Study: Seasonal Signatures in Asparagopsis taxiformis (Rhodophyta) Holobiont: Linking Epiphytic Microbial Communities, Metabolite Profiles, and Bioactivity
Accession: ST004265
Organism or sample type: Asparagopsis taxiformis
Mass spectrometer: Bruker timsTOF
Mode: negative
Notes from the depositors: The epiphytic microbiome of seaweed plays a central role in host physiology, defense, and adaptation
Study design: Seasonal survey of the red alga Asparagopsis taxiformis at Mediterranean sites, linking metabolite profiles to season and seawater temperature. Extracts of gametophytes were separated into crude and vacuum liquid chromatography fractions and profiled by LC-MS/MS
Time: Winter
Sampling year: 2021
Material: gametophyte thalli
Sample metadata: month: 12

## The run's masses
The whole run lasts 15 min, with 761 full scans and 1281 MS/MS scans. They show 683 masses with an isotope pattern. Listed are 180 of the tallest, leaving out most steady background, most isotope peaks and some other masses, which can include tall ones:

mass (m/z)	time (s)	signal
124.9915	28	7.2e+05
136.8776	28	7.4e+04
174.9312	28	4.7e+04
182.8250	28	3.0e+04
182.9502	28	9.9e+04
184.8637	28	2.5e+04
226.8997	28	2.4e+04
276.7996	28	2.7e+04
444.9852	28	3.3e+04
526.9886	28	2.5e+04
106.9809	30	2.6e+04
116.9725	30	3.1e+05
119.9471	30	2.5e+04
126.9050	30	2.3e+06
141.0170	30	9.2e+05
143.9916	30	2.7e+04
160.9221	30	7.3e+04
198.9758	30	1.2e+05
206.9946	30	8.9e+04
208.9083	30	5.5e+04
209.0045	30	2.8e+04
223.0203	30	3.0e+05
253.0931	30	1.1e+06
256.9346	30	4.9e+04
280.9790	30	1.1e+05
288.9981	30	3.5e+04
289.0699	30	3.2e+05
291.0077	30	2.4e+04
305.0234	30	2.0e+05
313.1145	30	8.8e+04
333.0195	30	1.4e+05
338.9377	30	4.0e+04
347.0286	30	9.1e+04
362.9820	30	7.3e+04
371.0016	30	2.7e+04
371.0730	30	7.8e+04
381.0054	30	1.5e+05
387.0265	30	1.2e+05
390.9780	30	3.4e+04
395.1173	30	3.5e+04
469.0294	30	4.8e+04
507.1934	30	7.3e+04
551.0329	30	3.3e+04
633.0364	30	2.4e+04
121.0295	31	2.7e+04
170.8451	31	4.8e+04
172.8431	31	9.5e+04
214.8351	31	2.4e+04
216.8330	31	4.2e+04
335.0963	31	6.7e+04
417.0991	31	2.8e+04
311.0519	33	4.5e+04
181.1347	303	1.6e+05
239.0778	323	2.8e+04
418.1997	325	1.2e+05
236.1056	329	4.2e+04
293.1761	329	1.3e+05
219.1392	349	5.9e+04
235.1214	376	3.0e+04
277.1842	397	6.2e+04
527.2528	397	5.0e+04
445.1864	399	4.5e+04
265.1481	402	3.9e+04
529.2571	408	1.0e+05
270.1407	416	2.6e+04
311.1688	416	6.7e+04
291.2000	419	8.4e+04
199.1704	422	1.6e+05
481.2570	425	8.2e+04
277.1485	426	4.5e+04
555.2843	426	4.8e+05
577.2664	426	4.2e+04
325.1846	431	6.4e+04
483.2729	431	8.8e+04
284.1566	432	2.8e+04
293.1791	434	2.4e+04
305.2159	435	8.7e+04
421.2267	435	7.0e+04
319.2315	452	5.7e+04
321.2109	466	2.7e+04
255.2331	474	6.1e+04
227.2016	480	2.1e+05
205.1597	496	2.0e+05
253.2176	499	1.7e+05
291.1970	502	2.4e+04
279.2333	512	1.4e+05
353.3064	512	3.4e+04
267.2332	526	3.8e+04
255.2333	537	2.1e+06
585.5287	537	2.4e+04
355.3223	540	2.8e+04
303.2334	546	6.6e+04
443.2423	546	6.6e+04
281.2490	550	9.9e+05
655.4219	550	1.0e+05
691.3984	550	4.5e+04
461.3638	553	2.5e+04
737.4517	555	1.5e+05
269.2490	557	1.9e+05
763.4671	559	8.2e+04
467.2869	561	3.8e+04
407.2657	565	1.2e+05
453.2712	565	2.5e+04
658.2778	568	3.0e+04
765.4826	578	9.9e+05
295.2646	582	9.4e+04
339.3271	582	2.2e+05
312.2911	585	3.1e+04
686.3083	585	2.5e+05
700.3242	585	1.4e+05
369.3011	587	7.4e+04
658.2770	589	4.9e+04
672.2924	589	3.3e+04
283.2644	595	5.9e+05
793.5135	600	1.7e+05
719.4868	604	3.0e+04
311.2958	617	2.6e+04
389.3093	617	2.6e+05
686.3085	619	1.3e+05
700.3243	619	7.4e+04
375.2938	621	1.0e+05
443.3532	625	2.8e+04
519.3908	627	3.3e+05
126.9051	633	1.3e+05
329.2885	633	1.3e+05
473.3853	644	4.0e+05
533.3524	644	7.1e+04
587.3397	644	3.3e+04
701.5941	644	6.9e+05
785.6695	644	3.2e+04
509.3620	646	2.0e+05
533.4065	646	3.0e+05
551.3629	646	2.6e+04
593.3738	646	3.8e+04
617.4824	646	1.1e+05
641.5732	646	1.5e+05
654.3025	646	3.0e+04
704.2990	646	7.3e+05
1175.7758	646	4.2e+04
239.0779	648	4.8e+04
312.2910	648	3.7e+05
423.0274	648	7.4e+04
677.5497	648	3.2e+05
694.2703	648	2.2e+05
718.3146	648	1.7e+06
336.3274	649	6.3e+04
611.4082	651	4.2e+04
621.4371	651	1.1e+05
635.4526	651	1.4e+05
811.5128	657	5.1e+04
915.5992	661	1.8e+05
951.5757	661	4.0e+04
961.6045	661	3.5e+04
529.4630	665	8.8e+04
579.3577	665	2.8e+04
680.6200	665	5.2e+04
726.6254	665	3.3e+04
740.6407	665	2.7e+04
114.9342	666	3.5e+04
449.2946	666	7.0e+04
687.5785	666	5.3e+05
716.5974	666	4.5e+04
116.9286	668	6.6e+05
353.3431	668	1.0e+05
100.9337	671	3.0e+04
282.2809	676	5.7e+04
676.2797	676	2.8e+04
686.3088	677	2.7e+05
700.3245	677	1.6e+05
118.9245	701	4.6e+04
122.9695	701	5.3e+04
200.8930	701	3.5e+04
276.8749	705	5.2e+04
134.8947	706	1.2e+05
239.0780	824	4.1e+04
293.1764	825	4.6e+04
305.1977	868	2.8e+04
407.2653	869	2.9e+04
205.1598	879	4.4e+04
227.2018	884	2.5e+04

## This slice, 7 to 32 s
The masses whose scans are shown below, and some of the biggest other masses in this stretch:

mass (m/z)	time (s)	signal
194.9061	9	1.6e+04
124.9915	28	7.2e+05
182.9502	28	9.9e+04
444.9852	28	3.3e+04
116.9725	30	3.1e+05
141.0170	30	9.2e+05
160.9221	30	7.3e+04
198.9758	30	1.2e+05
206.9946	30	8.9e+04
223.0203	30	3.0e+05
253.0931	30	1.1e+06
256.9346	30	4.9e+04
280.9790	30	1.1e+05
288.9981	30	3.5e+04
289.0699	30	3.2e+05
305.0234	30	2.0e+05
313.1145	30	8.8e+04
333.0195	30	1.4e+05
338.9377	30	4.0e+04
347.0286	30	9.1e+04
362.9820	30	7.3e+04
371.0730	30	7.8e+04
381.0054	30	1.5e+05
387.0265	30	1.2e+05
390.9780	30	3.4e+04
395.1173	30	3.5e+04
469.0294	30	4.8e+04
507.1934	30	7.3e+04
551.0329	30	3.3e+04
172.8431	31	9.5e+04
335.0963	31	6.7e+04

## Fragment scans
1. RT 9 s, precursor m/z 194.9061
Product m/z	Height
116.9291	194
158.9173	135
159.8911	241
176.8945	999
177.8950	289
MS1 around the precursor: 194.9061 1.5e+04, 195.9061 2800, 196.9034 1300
Reads as inorganic or metal-containing ion.

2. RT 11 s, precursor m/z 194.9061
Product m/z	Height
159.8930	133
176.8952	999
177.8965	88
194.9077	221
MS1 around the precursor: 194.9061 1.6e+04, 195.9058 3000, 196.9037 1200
Reads as inorganic or metal-containing ion.

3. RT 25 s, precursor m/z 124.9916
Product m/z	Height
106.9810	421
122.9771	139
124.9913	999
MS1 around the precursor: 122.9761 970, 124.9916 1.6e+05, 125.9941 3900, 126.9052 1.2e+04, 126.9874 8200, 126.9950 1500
Likely formula C2H6O4S ([M-H]-, ion C2H5O4S-).
Possible structures for C2H6O4S [M-H]- (probability):
- Isethionic acid, O=S(=O)(O)CCO 0.50
- 1-hydroxyethane-1-sulfonic acid, CC(O)S(=O)(=O)O 0.05
- other 0.45
Peak assignments:
- 106.9810 = C2H3O3S- loss of H2O
- 124.9913 = C2H5O4S- (precursor)

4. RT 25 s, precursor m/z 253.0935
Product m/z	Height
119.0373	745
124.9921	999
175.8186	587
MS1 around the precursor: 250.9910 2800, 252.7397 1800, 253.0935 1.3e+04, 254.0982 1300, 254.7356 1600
Composition C9H17O8-; not identified further. A better scan would help confirm this. Some main peaks are unassigned, so the spectrum may be mixed.

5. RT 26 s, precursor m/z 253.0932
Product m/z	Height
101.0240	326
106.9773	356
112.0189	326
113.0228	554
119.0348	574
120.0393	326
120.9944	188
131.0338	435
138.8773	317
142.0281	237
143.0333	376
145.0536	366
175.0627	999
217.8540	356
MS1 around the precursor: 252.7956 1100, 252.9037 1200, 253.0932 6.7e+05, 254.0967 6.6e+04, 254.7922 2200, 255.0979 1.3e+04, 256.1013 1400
Composition C9H17O8-; not identified further. A better scan would help confirm this.

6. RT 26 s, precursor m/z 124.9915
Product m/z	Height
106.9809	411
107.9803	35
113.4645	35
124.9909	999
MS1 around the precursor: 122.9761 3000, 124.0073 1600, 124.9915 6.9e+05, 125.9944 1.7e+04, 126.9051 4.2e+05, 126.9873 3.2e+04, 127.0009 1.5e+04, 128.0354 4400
Likely formula C2H6O4S ([M-H]-, ion C2H5O4S-).
Possible structures for C2H6O4S [M-H]- (probability):
- Isethionic acid, O=S(=O)(O)CCO 0.21
- 1-sulfanylethane-1,1,2,2-tetrol, OC(O)C(O)(O)S 0.05
- other 0.74
Peak assignments:
- 106.9809 = C2H3O3S- loss of H2O
- 124.9909 = C2H5O4S- (precursor)

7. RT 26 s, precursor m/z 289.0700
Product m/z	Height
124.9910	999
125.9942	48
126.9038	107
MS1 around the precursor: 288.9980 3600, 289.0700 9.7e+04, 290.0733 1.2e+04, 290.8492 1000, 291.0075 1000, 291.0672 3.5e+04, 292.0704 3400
Comes out with scan 4, and the two masses fit one molecule, C9H18O8, as [M-H]- there and [M+Cl]- here. That would make the ion C9H18ClO8-.

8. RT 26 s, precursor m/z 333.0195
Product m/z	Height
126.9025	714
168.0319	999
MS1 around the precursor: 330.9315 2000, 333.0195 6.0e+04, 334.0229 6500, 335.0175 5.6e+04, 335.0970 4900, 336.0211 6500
Best ion formula, uncertain: C9H18BrO8-. A better scan would help confirm this. Some main peaks are unassigned, so the spectrum may be mixed.

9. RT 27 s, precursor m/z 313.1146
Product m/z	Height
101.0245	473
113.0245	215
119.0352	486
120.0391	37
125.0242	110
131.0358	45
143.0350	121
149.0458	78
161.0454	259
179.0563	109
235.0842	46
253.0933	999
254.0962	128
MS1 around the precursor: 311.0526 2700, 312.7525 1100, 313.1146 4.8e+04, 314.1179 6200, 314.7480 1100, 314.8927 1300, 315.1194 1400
Likely formula C9H18O8 ([M+CH3COO]-, ion C11H21O10-).
Possible structures for C9H18O8 [M+CH3COO]- (probability):
- 3-(2,3-dihydroxypropoxy)-6-(hydroxymethyl)oxane-2,4,5-triol, OCC(O)COC1C(O)OC(CO)C(O)C1O 0.19
- OCC(O)COC1OC(CO)C(O)C(O)C1O 0.12
- 2-(alpha-galactosyl)glycerol, OCC(CO)OC1OC(CO)C(O)C(O)C1O 0.09
- 6-(2,3-dihydroxypropoxymethyl)oxane-2,3,4,5-tetrol, OCC(O)COCC1OC(O)C(O)C(O)C1O 0.03
- other 0.57
Peak assignments:
- 101.0245 = C4H5O3-
- 113.0245 = C5H5O3-
- 119.0352 = C4H7O4-
- 125.0242 = C6H5O3-
- 131.0358 = C5H7O4-
- 143.0350 = C6H7O4-
- 149.0458 = C5H9O5-
- 161.0454 = C6H9O5-
- 179.0563 = C6H11O6-
- 253.0933 = C9H17O8- loss of C2H4O2

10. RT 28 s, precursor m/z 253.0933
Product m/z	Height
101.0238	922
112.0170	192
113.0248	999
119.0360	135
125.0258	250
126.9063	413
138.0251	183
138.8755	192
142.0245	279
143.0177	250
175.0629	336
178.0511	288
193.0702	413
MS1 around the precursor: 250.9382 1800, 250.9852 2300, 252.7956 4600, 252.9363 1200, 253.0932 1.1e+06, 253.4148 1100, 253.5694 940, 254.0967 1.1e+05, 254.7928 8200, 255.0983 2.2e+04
Comes out with scan 9, and the two masses fit one molecule, C9H18O8, as [M+CH3COO]- there and [M-H]- here. That would make the ion C9H17O8-.

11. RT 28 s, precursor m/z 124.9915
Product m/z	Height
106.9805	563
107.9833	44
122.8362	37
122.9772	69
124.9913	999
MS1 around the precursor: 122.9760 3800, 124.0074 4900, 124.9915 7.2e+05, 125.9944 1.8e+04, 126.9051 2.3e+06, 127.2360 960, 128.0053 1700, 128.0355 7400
Likely Isethionic acid, O=S(=O)(O)CCO (C2H6O4S, [M-H]-).
Possible structures for C2H6O4S [M-H]- (probability):
- Isethionic acid, O=S(=O)(O)CCO 0.73
- other 0.27
Peak assignments:
- 106.9805 = C2H3O3S- loss of H2O
- 124.9913 = C2H5O4S- (precursor)

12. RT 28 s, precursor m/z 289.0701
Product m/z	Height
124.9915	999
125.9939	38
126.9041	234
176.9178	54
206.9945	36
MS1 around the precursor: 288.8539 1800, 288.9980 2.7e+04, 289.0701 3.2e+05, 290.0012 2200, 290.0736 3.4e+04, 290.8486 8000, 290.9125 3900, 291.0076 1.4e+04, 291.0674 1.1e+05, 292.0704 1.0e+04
Comes out with scan 9, and together they fit one molecule, C9H18O8, as [M+CH3COO]- there and [M+Cl]- here. That would make the ion C9H18ClO8-.

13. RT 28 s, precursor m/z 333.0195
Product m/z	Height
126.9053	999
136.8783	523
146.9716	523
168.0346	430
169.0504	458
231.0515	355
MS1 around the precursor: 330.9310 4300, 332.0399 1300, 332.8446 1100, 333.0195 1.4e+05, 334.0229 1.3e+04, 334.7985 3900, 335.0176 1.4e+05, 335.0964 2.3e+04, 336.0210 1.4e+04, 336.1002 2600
Best ion formula, uncertain: C9H18BrO8-. A better scan would help confirm this. Some main peaks are unassigned, so the spectrum may be mixed.

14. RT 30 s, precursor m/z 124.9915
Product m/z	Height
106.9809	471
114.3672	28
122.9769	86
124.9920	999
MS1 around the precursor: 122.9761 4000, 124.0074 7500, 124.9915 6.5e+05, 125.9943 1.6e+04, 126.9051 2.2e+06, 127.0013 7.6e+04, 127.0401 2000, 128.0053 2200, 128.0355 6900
Likely formula C2H6O4S ([M-H]-, ion C2H5O4S-).
Possible structures for C2H6O4S [M-H]- (probability):
- Isethionic acid, O=S(=O)(O)CCO 0.50
- 1-hydroxyethane-1-sulfonic acid, CC(O)S(=O)(=O)O 0.05
- other 0.45
Peak assignments:
- 106.9809 = C2H3O3S- loss of H2O
- 124.9920 = C2H5O4S- (precursor)

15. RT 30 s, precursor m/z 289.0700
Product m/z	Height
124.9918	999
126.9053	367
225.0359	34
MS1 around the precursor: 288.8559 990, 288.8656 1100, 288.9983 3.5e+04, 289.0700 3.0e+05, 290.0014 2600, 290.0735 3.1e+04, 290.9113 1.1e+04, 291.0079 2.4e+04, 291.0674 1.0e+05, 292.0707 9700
Comes out with scan 9, and together they fit one molecule, C9H18O8, as [M+CH3COO]- there and [M+Cl]- here. That would make the ion C9H18ClO8-.

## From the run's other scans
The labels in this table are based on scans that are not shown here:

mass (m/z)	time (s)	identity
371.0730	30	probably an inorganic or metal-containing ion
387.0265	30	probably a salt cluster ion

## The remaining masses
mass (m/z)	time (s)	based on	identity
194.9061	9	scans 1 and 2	probably an inorganic or metal-containing ion
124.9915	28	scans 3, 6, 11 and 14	likely Isethionic acid, C2H6O4S [M-H]-
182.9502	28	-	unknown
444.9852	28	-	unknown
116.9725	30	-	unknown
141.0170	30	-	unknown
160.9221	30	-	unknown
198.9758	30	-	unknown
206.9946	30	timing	probably [M-H+CH3COONa]- of the molecule that gives 124.9915 (likely Isethionic acid)
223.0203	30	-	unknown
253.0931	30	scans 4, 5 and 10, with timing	probably [M-H]- of the molecule that gives 313.1145 (C9H18O8)
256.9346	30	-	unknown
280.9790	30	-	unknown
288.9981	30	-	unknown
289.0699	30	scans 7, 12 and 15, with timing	probably [M+Cl]- of the molecule that gives 313.1145 (C9H18O8)
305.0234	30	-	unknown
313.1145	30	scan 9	probably C9H18O8 [M+CH3COO]-
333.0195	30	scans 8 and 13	tentatively C9H18BrO8- (the spectrum may be mixed)
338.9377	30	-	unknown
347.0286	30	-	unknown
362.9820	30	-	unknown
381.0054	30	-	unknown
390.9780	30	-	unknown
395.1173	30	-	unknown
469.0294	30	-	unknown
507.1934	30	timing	probably [2M-H]- of the molecule that gives 313.1145 (C9H18O8)
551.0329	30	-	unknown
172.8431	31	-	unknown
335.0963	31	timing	probably [M-H+CH3COONa]- of the molecule that gives 313.1145 (C9H18O8)

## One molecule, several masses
- At 28 s, 2 masses probably come from one molecule, likely Isethionic acid (C2H6O4S): 124.9915 [M-H]- and 206.9946 [M-H+CH3COONa]-.
- At 30 s, 5 masses probably come from one molecule, C9H18O8: 313.1145 [M+CH3COO]-, 253.0931 [M-H]-, 289.0699 [M+Cl]-, 335.0963 [M-H+CH3COONa]- and 507.1934 [2M-H]-.